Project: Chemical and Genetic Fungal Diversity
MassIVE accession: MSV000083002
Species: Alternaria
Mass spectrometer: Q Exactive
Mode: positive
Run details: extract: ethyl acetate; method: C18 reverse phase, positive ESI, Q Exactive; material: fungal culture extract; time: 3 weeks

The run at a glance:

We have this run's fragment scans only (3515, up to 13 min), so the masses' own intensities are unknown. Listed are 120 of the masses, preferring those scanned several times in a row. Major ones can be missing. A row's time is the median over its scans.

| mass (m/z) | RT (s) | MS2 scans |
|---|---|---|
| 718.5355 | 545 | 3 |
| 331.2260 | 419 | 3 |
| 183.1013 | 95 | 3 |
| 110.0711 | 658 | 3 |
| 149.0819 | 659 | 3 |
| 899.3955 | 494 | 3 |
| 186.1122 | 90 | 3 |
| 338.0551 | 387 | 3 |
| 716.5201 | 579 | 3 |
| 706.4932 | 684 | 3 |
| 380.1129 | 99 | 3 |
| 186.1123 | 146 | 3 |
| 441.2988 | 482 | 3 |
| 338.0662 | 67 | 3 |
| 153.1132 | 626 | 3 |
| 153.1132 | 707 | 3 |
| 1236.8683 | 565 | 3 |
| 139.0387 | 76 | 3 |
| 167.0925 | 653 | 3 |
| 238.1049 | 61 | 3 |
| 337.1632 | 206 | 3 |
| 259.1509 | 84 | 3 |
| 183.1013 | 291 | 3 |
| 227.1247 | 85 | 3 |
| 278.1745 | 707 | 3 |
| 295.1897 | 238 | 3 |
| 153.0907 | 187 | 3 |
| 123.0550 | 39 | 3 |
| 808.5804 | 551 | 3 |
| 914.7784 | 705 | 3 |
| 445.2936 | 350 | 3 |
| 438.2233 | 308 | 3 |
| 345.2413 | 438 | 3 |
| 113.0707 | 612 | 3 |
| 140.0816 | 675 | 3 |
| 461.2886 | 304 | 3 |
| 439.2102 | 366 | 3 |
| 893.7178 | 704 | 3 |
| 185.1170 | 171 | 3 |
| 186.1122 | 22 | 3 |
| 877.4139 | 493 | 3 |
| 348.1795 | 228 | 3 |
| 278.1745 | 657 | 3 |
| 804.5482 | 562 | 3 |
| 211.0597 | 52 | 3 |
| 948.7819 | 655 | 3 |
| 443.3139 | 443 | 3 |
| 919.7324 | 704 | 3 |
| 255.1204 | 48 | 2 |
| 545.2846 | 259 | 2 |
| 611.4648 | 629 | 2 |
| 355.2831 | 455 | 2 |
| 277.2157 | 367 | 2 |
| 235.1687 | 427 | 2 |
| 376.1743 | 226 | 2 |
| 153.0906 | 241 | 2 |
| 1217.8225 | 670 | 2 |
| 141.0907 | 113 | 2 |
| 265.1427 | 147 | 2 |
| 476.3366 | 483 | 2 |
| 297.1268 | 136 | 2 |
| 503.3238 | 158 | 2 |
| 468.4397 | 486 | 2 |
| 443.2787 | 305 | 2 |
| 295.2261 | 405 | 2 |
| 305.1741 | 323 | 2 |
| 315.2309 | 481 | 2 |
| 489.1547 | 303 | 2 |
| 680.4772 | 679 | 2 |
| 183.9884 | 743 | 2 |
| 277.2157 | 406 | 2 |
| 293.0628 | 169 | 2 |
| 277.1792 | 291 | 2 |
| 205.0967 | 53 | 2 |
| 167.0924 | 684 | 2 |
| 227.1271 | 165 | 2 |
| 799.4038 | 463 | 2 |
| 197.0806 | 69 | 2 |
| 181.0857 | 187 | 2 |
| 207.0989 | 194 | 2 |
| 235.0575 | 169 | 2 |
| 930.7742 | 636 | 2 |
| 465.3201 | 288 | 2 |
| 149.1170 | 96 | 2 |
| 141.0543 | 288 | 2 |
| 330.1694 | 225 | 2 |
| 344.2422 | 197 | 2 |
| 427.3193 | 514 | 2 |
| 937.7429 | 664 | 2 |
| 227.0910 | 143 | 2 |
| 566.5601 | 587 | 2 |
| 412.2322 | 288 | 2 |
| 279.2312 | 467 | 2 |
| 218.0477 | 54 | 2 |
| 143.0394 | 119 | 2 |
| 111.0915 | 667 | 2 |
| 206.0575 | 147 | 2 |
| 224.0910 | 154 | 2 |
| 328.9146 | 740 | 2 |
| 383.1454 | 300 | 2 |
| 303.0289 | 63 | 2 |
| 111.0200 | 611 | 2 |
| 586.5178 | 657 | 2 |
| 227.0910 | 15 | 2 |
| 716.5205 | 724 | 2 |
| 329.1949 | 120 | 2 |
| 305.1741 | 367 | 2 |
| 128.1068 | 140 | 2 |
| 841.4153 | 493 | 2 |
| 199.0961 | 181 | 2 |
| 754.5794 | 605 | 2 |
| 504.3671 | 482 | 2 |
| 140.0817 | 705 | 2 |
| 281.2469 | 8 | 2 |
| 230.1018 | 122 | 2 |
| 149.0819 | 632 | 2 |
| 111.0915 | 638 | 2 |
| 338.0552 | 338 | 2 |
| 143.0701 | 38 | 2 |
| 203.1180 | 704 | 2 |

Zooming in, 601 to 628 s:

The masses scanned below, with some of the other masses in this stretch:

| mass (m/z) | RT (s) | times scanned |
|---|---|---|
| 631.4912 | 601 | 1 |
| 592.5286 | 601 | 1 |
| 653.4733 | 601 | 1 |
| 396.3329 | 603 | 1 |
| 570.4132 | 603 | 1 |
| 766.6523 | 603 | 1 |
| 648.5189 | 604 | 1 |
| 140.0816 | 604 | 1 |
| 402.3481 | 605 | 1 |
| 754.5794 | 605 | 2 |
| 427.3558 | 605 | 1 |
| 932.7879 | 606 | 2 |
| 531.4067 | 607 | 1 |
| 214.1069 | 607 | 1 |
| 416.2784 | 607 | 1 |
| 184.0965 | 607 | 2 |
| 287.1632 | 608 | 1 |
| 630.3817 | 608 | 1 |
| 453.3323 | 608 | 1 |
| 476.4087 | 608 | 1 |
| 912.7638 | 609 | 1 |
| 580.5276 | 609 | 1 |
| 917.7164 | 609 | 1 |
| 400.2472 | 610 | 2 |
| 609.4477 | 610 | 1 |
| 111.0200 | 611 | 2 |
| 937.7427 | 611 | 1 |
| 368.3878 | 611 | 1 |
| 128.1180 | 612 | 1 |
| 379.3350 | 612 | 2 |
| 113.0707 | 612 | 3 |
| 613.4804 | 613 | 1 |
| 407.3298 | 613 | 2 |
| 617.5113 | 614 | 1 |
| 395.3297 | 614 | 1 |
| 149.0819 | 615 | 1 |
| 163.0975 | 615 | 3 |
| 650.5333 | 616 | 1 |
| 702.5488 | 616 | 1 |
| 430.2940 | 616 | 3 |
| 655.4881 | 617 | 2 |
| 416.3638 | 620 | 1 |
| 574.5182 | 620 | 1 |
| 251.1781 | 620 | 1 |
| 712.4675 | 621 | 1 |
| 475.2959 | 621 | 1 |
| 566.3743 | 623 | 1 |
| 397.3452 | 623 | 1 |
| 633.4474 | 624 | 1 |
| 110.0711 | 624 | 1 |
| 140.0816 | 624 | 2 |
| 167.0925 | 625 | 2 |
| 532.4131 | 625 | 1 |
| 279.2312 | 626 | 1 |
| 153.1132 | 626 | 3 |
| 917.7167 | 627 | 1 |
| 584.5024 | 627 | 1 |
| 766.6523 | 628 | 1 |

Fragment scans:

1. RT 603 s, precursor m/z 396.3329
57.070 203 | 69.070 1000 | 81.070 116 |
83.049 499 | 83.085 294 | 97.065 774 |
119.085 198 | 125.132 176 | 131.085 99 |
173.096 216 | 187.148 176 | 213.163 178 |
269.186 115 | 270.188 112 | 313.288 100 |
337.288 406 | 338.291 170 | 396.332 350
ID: Fragments with one fitting formula: 131.085 C10H11+, 125.132 C9H17+, 119.085 C9H11+, 97.065 C6H9O+, 83.085 C6H11+, 83.049 C5H7O+, 81.070 C6H9+, 69.070 C5H9+, 57.070 C4H9+.

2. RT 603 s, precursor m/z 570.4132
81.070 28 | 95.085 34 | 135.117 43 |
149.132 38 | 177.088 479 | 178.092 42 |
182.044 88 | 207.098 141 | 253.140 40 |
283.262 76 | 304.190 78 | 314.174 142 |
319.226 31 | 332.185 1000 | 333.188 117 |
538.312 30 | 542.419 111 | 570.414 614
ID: Ion C35H56NO5+, likely [M+H]+ of C35H55NO5; structure open. (p = 0.76).
Possible structures for C35H55NO5 [M+H]+ (probability): CCCCCCCCCCCCCCCC(=O)OCCNc1cc(C2C(C)C=CC3CCCCC32)oc(=O)c1C=O (in silico): 0.09; CCCCCCCCCCCCCCCC(=O)OCCNC=C1C(=O)C=C(C2C(C)C=CC3CCCCC32)OC1=O (in silico): 0.04; not listed: 0.87
Peak assignments: 570.414: precursor; 542.419: C34H56NO4+; 332.185: C19H26NO4+; 314.174: C19H24NO3+; 304.190: C18H26NO3+; 283.262: C18H35O2+; 182.044: C8H8NO4+; 135.117: C10H15+

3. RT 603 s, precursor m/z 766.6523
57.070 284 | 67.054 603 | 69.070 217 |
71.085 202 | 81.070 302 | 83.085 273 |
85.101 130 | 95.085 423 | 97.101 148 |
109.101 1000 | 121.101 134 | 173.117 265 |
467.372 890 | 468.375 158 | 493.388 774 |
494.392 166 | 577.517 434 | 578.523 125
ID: Ion formula probably C46H88NO7+.
Peak assignments: 577.517: C37H69O4+; 493.388: C30H53O5+; 467.372: C28H51O5+; 173.117: C9H17O3+; 121.101: C9H13+; 109.101: C8H13+; 97.101: C7H13+; 95.085: C7H11+; 85.101: C6H13+; 83.085: C6H11+; 81.070: C6H9+; 71.085: C5H11+; 69.070: C5H9+; 67.054: C5H7+; 57.070: C4H9+

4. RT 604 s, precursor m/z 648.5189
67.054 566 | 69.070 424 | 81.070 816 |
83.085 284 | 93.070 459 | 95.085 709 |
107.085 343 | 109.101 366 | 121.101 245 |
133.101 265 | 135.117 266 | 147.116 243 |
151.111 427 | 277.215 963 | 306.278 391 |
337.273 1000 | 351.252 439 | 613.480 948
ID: Ion formula probably C39H70NO6+. (p = 0.85).
Peak assignments: 613.480: C39H65O5+; 351.252: C21H35O4+; 337.273: C21H37O3+; 306.278: C20H36NO+; 277.215: C18H29O2+; 151.111: C10H15O+; 147.116: C11H15+; 135.117: C10H15+; 133.101: C10H13+; 121.101: C9H13+; 109.101: C8H13+; 107.085: C8H11+; 95.085: C7H11+; 93.070: C7H9+; 83.085: C6H11+; 81.070: C6H9+; 69.070: C5H9+; 67.054: C5H7+

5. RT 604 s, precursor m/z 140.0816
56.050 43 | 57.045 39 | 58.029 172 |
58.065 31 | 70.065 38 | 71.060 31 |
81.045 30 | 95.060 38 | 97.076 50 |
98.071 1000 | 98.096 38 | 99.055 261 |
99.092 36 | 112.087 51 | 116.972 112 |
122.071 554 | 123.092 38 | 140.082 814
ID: The ion is C6H10N3O+. (p = 0.99).
Peak assignments: 140.082: precursor; 122.071: C6H8N3+; 112.087: C5H10N3+; 99.055: C4H7N2O+; 98.071: C4H8N3+; 97.076: C5H9N2+; 58.029: C2H4NO+; 56.050: C3H6N+

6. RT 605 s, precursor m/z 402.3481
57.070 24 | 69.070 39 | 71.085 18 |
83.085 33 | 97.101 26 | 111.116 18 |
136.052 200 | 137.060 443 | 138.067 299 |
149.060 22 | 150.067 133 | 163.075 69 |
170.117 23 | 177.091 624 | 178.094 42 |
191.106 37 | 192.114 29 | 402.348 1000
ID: Candidate ion formulas, none certain: C23H49NO2P+, score 0.13. Fragments with one fitting formula: 137.060 C8H9O2+, 83.085 C6H11+, 69.070 C5H9+.

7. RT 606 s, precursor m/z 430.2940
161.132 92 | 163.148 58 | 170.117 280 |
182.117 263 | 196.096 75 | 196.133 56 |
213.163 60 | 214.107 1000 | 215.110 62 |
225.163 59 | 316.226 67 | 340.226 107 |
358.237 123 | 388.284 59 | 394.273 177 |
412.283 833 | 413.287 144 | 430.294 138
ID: [M+H]+ of C26H39NO4; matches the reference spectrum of CCC(C)c1c(O)c(C(=O)C2C3C(C)CC(C)CC3C=CC2C2(C)OC2C)c(O)n1C.
Peak assignments: 430.294: precursor; 412.283: C26H38NO3+; 394.273: C26H36NO2+; 388.284: C24H38NO3+; 358.237: C22H32NO3+ (piece *C1C=CC2CC(C)CC(C)C2C1C(=O)c1c(O)c(C(C)CC)n(C)c1O); 340.226: C22H30NO2+; 316.226: C20H30NO2+; 225.163: C17H21+; 214.107: C10H16NO4+; 213.163: C16H21+; 196.133: C11H18NO2+; 196.096: C10H14NO3+ (piece *C(=O)c1c(O)c(C(C)CC)n(C)c1O); 182.117: C10H16NO2+; 170.117: C9H16NO2+ (piece *c1c(O)c(C(C)CC)n(C)c1O); 163.148: C12H19+; 161.132: C12H17+

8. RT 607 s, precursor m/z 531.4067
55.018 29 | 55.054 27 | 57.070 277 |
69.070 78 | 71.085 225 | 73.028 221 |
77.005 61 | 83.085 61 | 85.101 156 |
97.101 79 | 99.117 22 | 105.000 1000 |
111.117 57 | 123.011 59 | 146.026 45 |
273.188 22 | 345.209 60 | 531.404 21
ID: Likely CCCCCCCCCCCCOC(=O)CCSCCC(=O)OCCCCCCC(O)CCCCC or a close isomer (C30H58O5S, [M+H]+). (p = 0.87).
Peak assignments: 531.404: precursor; 345.209: C18H33O4S+; 123.011: C3H7O3S+; 111.117: C8H15+; 105.000: C3H5O2S+; 97.101: C7H13+; 85.101: C6H13+; 83.085: C6H11+; 77.005: C2H5OS+; 73.028: C3H5O2+; 71.085: C5H11+; 69.070: C5H9+; 57.070: C4H9+

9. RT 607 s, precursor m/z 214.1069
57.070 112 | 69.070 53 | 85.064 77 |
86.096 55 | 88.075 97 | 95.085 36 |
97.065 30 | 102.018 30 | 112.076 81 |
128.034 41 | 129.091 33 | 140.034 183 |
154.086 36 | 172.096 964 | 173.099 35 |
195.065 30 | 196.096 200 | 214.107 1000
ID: The ion is C10H16NO4+. (p = 1.00).
Peak assignments: 214.107: precursor; 196.096: C10H14NO3+; 172.096: C8H14NO3+; 140.034: C6H6NO3+; 128.034: C5H6NO3+; 112.076: C6H10NO+; 88.075: C4H10NO+; 86.096: C5H12N+; 85.064: C5H9O+; 69.070: C5H9+; 57.070: C4H9+

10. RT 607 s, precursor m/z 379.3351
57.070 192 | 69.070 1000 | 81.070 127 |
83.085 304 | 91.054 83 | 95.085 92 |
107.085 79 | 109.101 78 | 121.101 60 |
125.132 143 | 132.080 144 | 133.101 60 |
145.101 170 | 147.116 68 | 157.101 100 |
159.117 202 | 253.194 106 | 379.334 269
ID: The ion is C28H43+. (p = 1.00). Class: Steroids and steroid derivatives.
Possible structures (probability): Ergosterol, CC(C)C(C)C=CC(C)C1CCC2C3=CC=C4CC(O)CCC4(C)C3CCC21C as [M+H-H2O]+: 0.26; CC(C)C(C)C=CC(C)C1CCC2C3C(O)C=C4CC(O)CCC4(C)C3CCC12C as [M+H-2H2O]+: 0.08; CC1=C(C=CC2=CCCC3(C)C2CCC3C(C)C=CC(C)C(C)C)CC(O)CC1 as [M+H-H2O]+: 0.04; ergosta-7,22-diene-3beta,6beta-diol, CC(C)C(C)C=CC(C)C1CCC2C3=CC(O)C4CC(O)CCC4(C)C3CCC21C as [M+H-2H2O]+: 0.03; not listed: 0.59
Peak assignments: 379.334: precursor; 253.194: C19H25+; 159.117: C12H15+; 157.101: C12H13+; 147.116: C11H15+; 145.101: C11H13+; 133.101: C10H13+; 125.132: C9H17+; 121.101: C9H13+; 109.101: C8H13+; 107.085: C8H11+; 95.085: C7H11+; 91.054: C7H7+; 83.085: C6H11+; 81.070: C6H9+; 69.070: C5H9+; 57.070: C4H9+

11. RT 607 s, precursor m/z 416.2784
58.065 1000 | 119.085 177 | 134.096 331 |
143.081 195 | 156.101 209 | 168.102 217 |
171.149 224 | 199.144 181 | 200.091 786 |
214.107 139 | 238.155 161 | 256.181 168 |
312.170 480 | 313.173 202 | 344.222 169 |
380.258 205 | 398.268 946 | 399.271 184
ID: Ion C25H38NO4+, likely [M+H]+ of C25H37NO4; structure open. (p = 0.99).
Possible structures for C25H37NO4 [M+H]+ (probability): CC1CC(C)C2C(C=CC(C3(C)OC3C)C2C(=O)C2=C(O)C(C(C)C)N(C)C2=O)C1: 0.27; not listed: 0.73
Peak assignments: 398.268: C25H36NO3+; 380.258: C25H34NO2+; 344.222: C21H30NO3+; 256.181: C18H24O+•; 214.107: C10H16NO4+; 200.091: C9H14NO4+; 168.102: C9H14NO2+; 156.101: C8H14NO2+; 134.096: C9H12N+; 119.085: C9H11+; 58.065: C3H8N+

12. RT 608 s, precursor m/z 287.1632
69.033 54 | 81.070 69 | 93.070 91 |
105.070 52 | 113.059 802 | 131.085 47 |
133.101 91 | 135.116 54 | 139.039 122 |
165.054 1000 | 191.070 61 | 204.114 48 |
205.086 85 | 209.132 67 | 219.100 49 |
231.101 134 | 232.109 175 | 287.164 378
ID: The ion is C18H23O3+. (p = 0.99).
Peak assignments: 287.164: precursor; 232.109: C14H16O3+•; 231.101: C14H15O3+; 209.132: C16H17+; 205.086: C12H13O3+; 191.070: C11H11O3+; 165.054: C9H9O3+; 139.039: C7H7O3+; 135.116: C10H15+; 133.101: C10H13+; 131.085: C10H11+; 113.059: C6H9O2+; 105.070: C8H9+; 93.070: C7H9+; 81.070: C6H9+; 69.033: C4H5O+

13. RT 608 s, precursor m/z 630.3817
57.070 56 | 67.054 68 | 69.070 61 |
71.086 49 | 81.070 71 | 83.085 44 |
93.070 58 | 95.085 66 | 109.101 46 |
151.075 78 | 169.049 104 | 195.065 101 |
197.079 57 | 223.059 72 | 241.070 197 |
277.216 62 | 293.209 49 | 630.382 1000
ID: Ion C31H53N5NaO7+, likely [M+Na]+ of C31H53N5O7; structure open. This scan alone may not settle the call. (p = 0.92).
Possible structures for C31H53N5O7 [M+Na]+ (probability): CCC(C)C1NC(=O)C2CCCN2C(=O)C(C(C)CC)OC(=O)CCNC(=O)C(C)N(C)C(=O)C(C(C)CC)N(C)C1=O: 0.09; CCC(C)C1N=C(O)C2CCCN2C(=O)C(CC(C)C)OC(=O)CCN=C(O)C(C)N(C)C(=O)C(C(C)CC)N(C)C1=O: 0.08; CCCC1OC(=O)CCNC(=O)C(C)N(C)C(=O)C(C(C)CC)N(C)C(=O)C(C(C)CC)NC(=O)C2C(C)CCN2C1=O (in silico): 0.04; not listed: 0.79
Peak assignments: 630.382: precursor; 277.216: C18H29O2+; 241.070: C11H13O6+; 151.075: C9H11O2+; 109.101: C8H13+; 95.085: C7H11+; 93.070: C7H9+; 83.085: C6H11+; 81.070: C6H9+; 71.086: C5H11+; 69.070: C5H9+; 67.054: C5H7+; 57.070: C4H9+

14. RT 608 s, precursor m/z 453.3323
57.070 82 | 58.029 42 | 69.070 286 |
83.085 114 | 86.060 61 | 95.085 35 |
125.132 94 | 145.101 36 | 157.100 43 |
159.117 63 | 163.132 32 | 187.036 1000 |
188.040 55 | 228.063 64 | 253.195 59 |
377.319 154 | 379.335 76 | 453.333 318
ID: Fragments with one fitting formula: 159.117 C12H15+, 125.132 C9H17+, 86.060 C4H8NO+, 83.085 C6H11+, 69.070 C5H9+, 57.070 C4H9+.

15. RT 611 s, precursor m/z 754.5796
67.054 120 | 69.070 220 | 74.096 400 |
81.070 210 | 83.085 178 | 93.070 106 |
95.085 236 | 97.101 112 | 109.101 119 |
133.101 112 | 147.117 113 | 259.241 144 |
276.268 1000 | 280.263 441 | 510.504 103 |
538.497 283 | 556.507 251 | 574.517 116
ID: Ion C43H80NO9+, likely [M+H]+ of C43H79NO9; structure open. (p = 0.91).
Peak assignments: 574.517: C37H68NO3+; 556.507: C37H66NO2+; 510.504: C36H64N+; 280.263: C18H34NO+; 276.268: C19H34N+; 259.241: C19H31+; 147.117: C11H15+; 133.101: C10H13+; 109.101: C8H13+; 97.101: C7H13+; 95.085: C7H11+; 93.070: C7H9+; 83.085: C6H11+; 81.070: C6H9+; 74.096: C4H12N+; 69.070: C5H9+; 67.054: C5H7+

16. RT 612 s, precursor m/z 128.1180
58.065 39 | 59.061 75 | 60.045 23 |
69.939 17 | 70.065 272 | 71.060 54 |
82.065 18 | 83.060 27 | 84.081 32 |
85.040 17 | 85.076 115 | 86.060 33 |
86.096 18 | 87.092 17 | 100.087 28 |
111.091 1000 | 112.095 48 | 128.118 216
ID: The ion is C6H14N3+. (p = 1.00).
Possible structures for C6H13N3 [M+H]+ (probability): 2-(2-methyl-4,5-dihydroimidazol-1-yl)ethanamine, CC1=NCCN1CCN: 0.10; not listed: 0.90
Peak assignments: 128.118: precursor; 111.091: C6H11N2+; 85.076: C4H9N2+; 71.060: C3H7N2+; 70.065: C4H8N+; 59.061: C2H7N2+

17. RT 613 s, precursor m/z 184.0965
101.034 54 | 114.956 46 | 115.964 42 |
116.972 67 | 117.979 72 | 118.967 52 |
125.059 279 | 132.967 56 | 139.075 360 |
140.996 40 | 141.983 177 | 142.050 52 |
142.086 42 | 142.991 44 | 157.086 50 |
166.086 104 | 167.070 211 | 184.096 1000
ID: The ion is C9H14NO3+. (p = 0.99).
Possible structures for C9H13NO3 [M+H]+ (probability): 3-Aipta, CC(=O)C1=C(O)C(C(C)C)NC1=O: 0.10; not listed: 0.90
Peak assignments: 184.096: precursor; 167.070: C9H11O3+; 166.086: C9H12NO2+; 157.086: C8H13O3+; 142.086: C7H12NO2+; 142.050: C6H8NO3+; 139.075: C8H11O2+; 125.059: C7H9O2+

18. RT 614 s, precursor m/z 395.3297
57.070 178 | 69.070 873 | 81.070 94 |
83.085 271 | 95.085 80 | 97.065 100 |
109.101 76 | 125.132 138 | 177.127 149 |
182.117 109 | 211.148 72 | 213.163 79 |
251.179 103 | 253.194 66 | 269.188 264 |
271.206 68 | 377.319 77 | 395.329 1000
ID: The ion is C28H43O+. (p = 0.97).
Peak assignments: 395.329: precursor; 377.319: C28H41+; 271.206: C19H27O+; 269.188: C19H25O+; 253.194: C19H25+; 251.179: C19H23+; 213.163: C16H21+; 211.148: C16H19+; 177.127: C12H17O+; 125.132: C9H17+; 109.101: C8H13+; 97.065: C6H9O+; 95.085: C7H11+; 83.085: C6H11+; 81.070: C6H9+; 69.070: C5H9+; 57.070: C4H9+

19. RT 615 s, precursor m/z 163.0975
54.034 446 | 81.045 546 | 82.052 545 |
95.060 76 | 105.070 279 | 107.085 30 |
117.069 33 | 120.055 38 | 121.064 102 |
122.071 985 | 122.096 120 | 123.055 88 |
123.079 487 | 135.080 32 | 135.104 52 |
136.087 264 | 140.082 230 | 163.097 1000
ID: The ion is C8H11N4+. (p = 1.00).
Peak assignments: 163.097: precursor; 136.087: C7H10N3+; 123.079: C6H9N3+•; 122.071: C6H8N3+; 121.064: C6H7N3+•; 95.060: C5H7N2+; 81.045: C4H5N2+; 54.034: C3H4N+

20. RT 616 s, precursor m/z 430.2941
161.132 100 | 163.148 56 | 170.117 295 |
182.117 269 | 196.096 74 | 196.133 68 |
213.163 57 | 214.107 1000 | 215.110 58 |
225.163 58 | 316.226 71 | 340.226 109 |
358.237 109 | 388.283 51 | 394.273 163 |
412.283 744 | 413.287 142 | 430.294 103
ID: [M+H]+ of C26H39NO4; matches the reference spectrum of CCC(C)c1c(O)c(C(=O)C2C3C(C)CC(C)CC3C=CC2C2(C)OC2C)c(O)n1C. Stereochemistry is not determined.
Peak assignments: 430.294: precursor; 412.283: C26H38NO3+; 394.273: C26H36NO2+; 388.283: C24H38NO3+; 358.237: C22H32NO3+ (piece *C1C=CC2CC(C)CC(C)C2C1C(=O)c1c(O)c(C(C)CC)n(C)c1O); 340.226: C22H30NO2+; 316.226: C20H30NO2+; 225.163: C17H21+; 214.107: C10H16NO4+; 213.163: C16H21+; 196.133: C11H18NO2+; 196.096: C10H14NO3+ (piece *C(=O)c1c(O)c(C(C)CC)n(C)c1O); 182.117: C10H16NO2+; 170.117: C9H16NO2+ (piece *c1c(O)c(C(C)CC)n(C)c1O); 163.148: C12H19+; 161.132: C12H17+

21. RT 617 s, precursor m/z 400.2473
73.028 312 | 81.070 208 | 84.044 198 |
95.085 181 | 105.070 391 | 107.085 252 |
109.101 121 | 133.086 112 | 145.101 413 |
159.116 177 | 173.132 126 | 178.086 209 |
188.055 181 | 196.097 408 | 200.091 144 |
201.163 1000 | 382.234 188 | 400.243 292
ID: Tentative: Altersetin (C24H33NO4, [M+H]+), CC=CC=CC1C=CC2CC(C)CCC2C1(C)C(O)=C1C(=O)C(C(C)O)N=C1O, or a close isomer. The spectrum does not separate it from CC=CC=CC1C=CC2CC(C)CCC2C1(C)C(=O)c1c(O)[nH]c(C(C)O)c1O.
Peak assignments: 400.243: precursor; 201.163: C15H21+; 196.097: C10H14NO3+; 178.086: C10H12NO2+; 173.132: C13H17+; 159.116: C12H15+; 145.101: C11H13+; 109.101: C8H13+; 107.085: C8H11+; 105.070: C8H9+; 95.085: C7H11+; 84.044: C4H6NO+; 81.070: C6H9+

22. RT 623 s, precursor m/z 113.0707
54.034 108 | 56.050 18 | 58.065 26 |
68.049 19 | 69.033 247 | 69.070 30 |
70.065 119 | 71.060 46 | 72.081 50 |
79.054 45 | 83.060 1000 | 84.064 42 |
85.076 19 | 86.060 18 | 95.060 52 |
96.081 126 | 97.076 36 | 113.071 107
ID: Ion C5H9N2O+, likely [M+H]+ of C5H8N2O; structure open. (p = 0.92).
Possible structures for C5H8N2O [M+H]+ (probability): 2H-pyrimidin-1-ylmethanol, OCN1C=CC=NC1: 0.28; not listed: 0.72
Peak assignments: 113.071: precursor; 95.060: C5H7N2+; 83.060: C4H7N2+; 71.060: C3H7N2+; 70.065: C4H8N+; 69.033: C4H5O+; 54.034: C3H4N+

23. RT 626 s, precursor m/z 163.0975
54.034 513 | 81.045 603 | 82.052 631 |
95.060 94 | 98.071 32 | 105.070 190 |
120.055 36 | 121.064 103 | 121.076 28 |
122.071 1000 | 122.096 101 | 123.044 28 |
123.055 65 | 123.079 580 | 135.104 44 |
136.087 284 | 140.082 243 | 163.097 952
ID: The ion is C8H11N4+. (p = 1.00).
Peak assignments: 163.097: precursor; 136.087: C7H10N3+; 123.079: C6H9N3+•; 122.071: C6H8N3+; 121.064: C6H7N3+•; 95.060: C5H7N2+; 81.045: C4H5N2+; 54.034: C3H4N+

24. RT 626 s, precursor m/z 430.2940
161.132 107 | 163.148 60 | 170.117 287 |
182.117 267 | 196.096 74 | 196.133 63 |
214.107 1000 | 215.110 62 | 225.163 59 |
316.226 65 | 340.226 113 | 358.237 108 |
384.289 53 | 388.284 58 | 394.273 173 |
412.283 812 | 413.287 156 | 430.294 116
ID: C26H39NO4, [M+H]+, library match (level 2). SMILES C(C)C(C)c1c(O)c(C(=O)C2C3C(C)CC(C)CC3C=CC2C2(C)OC2C)c(O)n1C.
Peak assignments: 430.294: precursor; 412.283: C26H38NO3+; 394.273: C26H36NO2+; 388.284: C24H38NO3+; 384.289: C25H38NO2+; 358.237: C22H32NO3+ (piece *C1C=CC2CC(C)CC(C)C2C1C(=O)c1c(O)c(C(C)CC)n(C)c1O); 340.226: C22H30NO2+; 316.226: C20H30NO2+; 225.163: C17H21+; 214.107: C10H16NO4+; 196.133: C11H18NO2+; 196.096: C10H14NO3+ (piece *C(=O)c1c(O)c(C(C)CC)n(C)c1O); 182.117: C10H16NO2+; 170.117: C9H16NO2+ (piece *c1c(O)c(C(C)CC)n(C)c1O); 163.148: C12H19+; 161.132: C12H17+

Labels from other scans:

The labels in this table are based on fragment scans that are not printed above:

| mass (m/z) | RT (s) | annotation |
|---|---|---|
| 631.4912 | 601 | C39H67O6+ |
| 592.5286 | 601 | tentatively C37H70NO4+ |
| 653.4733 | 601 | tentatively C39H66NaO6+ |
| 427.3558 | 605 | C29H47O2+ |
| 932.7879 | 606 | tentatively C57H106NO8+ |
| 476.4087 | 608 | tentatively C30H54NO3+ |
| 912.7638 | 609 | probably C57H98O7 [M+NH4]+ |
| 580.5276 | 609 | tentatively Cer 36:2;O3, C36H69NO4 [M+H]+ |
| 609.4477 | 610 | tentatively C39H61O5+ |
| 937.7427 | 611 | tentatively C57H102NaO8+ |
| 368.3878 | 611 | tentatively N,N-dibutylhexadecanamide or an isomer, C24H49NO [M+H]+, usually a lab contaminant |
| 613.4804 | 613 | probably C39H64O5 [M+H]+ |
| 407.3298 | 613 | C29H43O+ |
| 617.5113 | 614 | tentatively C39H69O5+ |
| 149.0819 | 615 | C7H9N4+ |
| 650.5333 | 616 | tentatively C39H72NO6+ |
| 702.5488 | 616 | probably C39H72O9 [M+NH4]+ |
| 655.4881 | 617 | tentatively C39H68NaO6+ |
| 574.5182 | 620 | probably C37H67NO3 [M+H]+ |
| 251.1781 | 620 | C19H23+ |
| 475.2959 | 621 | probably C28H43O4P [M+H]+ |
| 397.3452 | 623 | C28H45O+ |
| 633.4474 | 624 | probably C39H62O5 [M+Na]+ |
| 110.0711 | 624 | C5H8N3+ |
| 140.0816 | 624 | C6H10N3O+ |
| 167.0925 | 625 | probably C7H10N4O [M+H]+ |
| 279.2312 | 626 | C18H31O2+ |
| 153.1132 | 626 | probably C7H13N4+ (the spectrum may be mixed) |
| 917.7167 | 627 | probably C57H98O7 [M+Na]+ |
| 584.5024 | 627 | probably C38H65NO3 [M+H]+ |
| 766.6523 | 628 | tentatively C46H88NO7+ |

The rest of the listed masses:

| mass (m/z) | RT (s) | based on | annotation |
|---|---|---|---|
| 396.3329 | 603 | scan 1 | not assigned |
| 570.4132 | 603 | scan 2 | probably C35H55NO5 [M+H]+ |
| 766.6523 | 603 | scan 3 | tentatively C46H88NO7+ |
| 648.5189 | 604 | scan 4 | tentatively C39H70NO6+ |
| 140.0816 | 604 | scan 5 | C6H10N3O+ |
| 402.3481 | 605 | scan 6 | not assigned |
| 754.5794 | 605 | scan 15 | probably C43H79NO9 [M+H]+ |
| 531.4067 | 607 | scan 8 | likely CCCCCCCCCCCCOC(=O)CCSCCC(=O)OCCCCCCC(O)CCCCC or an isomer, C30H58O5S [M+H]+, usually a lab contaminant |
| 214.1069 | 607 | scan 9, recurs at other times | C10H16NO4+ (perhaps background, or a peak's tail) |
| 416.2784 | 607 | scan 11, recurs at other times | probably C25H37NO4 [M+H]+ (perhaps background, or a peak's tail) |
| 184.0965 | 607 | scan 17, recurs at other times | C9H14NO3+ (perhaps background, or a peak's tail) |
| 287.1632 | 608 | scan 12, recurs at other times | C18H23O3+ (perhaps background, or a peak's tail) |
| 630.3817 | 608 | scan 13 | probably C31H53N5O7 [M+Na]+ |
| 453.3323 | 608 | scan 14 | not assigned |
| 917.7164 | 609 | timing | probably [M+Na]+ of the molecule that gives 912.7638 (C57H98O7) |
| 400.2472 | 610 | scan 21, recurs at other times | tentatively Altersetin or an isomer, C24H33NO4 [M+H]+ (perhaps background, or a peak's tail) |
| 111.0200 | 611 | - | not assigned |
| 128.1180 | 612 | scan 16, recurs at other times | C6H14N3+ (perhaps background, or a peak's tail) |
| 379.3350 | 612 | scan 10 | C28H43+ |
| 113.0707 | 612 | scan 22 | probably C5H8N2O [M+H]+ |
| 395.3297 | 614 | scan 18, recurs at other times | C28H43O+ (perhaps background, or a peak's tail) |
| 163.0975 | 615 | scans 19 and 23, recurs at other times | C8H11N4+ (perhaps background, or a peak's tail) |
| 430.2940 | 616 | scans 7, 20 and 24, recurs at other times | putatively CCC(C)c1c(O)c(C(=O)C2C3C(C)CC(C)CC3C=CC2C2(C)OC2C)c(O)n1C, C26H39NO4 [M+H]+ (perhaps background, or a peak's tail) |
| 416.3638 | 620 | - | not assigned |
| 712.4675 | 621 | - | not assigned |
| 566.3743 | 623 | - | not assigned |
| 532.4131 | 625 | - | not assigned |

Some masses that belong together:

- At 609 s, 2 masses probably come from one molecule, C57H98O7: 912.7638 [M+NH4]+ and 917.7164 [M+Na]+.